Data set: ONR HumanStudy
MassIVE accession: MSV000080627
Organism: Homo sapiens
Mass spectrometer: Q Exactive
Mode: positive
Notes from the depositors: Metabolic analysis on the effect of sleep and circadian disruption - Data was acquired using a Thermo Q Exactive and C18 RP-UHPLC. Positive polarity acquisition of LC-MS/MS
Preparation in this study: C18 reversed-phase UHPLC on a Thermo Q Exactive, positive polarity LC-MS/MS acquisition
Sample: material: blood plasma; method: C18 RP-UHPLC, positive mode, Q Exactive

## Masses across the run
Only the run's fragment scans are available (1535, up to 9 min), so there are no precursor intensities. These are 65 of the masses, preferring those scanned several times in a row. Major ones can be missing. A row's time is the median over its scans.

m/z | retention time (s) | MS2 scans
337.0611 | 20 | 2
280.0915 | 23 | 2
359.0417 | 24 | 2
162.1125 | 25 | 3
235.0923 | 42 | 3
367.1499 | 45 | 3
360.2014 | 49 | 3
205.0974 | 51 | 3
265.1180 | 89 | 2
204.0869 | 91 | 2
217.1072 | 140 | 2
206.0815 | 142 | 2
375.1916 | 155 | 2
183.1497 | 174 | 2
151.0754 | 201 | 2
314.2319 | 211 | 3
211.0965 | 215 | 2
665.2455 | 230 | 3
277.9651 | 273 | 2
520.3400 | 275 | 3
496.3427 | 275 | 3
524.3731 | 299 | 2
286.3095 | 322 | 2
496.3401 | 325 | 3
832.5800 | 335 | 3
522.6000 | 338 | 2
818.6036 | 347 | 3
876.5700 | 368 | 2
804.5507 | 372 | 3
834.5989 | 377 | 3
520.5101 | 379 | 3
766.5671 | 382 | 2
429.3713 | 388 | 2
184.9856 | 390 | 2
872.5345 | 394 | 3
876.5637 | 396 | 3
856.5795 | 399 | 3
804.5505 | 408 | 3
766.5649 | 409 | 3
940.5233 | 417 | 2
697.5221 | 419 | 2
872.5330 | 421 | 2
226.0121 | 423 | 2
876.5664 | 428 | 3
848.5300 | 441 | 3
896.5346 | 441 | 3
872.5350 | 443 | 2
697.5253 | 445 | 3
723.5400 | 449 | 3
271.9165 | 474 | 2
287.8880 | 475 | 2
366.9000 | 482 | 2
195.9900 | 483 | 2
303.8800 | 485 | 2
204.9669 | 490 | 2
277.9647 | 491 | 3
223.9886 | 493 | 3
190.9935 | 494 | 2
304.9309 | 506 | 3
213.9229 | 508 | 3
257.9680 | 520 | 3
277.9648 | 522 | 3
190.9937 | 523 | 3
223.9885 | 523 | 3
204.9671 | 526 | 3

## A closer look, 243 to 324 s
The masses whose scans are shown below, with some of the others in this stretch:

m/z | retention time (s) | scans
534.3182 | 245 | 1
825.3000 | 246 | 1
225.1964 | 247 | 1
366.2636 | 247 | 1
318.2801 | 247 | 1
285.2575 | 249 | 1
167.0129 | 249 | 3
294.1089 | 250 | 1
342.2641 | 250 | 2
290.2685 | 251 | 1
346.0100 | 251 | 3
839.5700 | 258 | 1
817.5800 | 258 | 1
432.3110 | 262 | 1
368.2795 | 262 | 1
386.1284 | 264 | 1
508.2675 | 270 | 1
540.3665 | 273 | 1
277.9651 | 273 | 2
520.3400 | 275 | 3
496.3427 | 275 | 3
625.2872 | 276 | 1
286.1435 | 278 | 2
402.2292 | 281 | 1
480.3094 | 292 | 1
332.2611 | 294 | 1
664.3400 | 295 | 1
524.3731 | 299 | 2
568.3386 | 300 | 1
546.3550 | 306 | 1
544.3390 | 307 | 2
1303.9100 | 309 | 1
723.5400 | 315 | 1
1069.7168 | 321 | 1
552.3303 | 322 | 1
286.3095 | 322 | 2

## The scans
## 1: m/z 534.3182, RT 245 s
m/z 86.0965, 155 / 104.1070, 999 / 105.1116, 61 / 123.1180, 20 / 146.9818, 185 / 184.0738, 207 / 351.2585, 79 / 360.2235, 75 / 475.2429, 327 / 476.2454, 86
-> Tentatively the lipid LPC 16:0;O (C24H50NO8P, [M+Na]+).
Assigned peaks: 86.0965 C5H12N+; 104.1070 C5H14NO+; 146.9818 C2H5NaO4P+; 475.2429 C21H41NaO8P+

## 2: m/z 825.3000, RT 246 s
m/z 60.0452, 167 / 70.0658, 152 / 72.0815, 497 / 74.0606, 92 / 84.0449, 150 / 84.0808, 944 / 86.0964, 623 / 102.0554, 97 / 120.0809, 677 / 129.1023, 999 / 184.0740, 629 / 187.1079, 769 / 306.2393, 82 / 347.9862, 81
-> Low-mass fragments fit 120.0809 C8H10N+, 102.0554 C4H8NO2+, 86.0964 C5H12N+, 84.0808 C5H10N+, 84.0449 C4H6NO+, 74.0606 C3H8NO+, 72.0815 C4H10N+, 70.0658 C4H8N+, 60.0452 C2H6NO+. Possible markers: 120.0809 (phenylalanine immonium), 84.0808 (lysine or pipecolate immonium), 84.0449 (glutamate or glutamine fragment). No formula scored well. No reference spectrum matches.

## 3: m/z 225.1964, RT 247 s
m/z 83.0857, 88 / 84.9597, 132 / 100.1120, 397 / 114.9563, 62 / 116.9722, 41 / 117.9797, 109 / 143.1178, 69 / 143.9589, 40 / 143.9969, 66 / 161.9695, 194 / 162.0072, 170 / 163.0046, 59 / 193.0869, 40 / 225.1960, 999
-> [M+H]+ of C13H24N2O, probably Dicyclohexylurea, O=C(NC1CCCCC1)NC1CCCCC1.

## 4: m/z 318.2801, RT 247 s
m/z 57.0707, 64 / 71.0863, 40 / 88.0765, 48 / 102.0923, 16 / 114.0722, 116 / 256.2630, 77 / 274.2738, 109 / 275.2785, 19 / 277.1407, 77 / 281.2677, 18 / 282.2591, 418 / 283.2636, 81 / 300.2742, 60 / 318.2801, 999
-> Best ion formula, uncertain: C21H36NO+. This spectrum alone may not be enough to confirm it.

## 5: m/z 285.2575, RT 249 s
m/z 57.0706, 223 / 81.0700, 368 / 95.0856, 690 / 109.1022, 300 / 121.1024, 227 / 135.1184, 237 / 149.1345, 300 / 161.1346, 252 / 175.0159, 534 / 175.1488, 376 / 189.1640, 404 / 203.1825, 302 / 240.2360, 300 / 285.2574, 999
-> The ion is C21H33+. This scan alone may not settle the call.

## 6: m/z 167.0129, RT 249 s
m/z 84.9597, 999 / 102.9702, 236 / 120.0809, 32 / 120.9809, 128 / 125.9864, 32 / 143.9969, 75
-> Reads as inorganic or metal-containing ion.

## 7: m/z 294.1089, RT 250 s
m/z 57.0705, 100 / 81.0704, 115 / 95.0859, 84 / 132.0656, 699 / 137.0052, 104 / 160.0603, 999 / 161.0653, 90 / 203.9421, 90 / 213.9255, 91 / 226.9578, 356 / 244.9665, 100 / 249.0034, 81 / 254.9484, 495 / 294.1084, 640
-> Low-mass fragments fit 132.0656 C5H10NO3+, 95.0859 C7H11+, 81.0704 C6H9+, 57.0705 C4H9+. No formula scored well. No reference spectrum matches.

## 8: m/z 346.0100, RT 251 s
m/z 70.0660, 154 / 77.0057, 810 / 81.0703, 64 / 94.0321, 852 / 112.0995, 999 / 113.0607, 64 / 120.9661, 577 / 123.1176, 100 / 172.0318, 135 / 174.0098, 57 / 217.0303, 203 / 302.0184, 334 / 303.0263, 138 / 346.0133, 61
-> Likely iron adduct ion: FeC10H14N2O8+. This scan alone may not settle the call.

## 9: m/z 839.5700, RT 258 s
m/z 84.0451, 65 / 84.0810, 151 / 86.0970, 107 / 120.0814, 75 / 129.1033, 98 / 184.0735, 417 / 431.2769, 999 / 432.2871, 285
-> Low-mass fragments fit 120.0814 C8H10N+, 86.0970 C5H12N+, 84.0810 C5H10N+, 84.0451 C4H6NO+. Possible markers: 84.0810 (lysine or pipecolate immonium). No formula scored well. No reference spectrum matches.

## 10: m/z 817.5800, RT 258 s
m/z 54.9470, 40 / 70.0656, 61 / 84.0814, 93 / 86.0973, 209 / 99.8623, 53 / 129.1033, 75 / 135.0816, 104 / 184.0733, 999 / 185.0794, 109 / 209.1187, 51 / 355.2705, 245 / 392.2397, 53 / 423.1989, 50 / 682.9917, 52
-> Low-mass fragments fit 86.0973 C5H12N+, 84.0814 C5H10N+, 70.0656 C4H8N+. No formula scored well. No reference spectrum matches.

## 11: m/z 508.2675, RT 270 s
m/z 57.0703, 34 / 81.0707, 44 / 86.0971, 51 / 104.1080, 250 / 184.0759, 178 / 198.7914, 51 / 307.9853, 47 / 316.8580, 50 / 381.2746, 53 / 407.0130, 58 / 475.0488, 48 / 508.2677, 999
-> Low-mass fragments fit 104.1080 C5H14NO+, 86.0971 C5H12N+, 81.0707 C6H9+, 57.0703 C4H9+. Possible markers: 104.1080 (choline). Candidate ion formulas, none certain: C23H43NO9P+, score 0.20. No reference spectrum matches.

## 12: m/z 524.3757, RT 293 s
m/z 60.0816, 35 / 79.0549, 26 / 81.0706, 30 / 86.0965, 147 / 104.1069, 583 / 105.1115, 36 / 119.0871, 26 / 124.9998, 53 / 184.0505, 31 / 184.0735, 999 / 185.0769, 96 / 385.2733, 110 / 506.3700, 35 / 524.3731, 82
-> Low-mass fragments fit 104.1069 C5H14NO+, 86.0965 C5H12N+. Possible markers: 104.1069 (choline). No formula scored well. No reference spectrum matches.

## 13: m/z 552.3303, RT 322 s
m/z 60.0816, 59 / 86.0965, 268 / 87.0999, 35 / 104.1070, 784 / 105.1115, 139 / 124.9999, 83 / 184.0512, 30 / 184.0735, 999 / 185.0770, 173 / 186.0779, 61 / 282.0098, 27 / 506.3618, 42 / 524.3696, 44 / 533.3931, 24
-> Tentatively the lipid LPC 18:2;O2 (C26H50NO9P, [M+H]+).
Assigned peaks: 60.0816 C3H10N+; 86.0965 C5H12N+; 104.1070 C5H14NO+; 124.9999 C2H6O4P+; 184.0735 C5H15NO4P+

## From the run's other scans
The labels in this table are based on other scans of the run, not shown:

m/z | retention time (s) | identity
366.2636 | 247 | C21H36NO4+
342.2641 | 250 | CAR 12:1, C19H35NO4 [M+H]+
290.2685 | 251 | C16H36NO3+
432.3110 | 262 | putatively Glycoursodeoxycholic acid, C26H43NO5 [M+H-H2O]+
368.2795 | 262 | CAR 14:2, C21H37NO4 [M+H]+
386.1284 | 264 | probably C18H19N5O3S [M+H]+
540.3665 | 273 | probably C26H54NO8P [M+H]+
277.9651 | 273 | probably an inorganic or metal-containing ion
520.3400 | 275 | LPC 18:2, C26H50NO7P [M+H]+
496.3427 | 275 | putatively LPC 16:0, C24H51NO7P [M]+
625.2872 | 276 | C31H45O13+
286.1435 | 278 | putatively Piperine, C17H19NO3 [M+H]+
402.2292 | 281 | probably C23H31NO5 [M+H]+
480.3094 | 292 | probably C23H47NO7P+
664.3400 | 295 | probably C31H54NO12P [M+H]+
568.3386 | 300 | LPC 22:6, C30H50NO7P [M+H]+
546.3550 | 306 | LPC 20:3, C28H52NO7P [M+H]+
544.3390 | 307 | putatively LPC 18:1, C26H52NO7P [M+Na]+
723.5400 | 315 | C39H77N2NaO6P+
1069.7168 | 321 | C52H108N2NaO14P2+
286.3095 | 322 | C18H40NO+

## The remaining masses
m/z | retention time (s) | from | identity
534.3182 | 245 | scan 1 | tentatively LPC 16:0;O, C24H50NO8P [M+Na]+
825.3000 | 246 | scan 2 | no label
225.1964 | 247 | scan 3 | likely Dicyclohexylurea, C13H24N2O [M+H]+, usually a lab contaminant
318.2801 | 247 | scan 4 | tentatively C21H36NO+
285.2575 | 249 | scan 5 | probably C21H33+
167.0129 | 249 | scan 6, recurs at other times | probably an inorganic or metal-containing ion (perhaps background, or a peak's tail)
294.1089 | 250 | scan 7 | no label
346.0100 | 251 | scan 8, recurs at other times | probably an iron adduct ion (perhaps background, or a peak's tail)
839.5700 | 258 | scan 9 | no label
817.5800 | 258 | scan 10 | no label
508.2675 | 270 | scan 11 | no label
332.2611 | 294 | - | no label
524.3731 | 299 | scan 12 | no label
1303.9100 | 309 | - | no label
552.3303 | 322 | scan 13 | tentatively LPC 18:2;O2, C26H50NO9P [M+H]+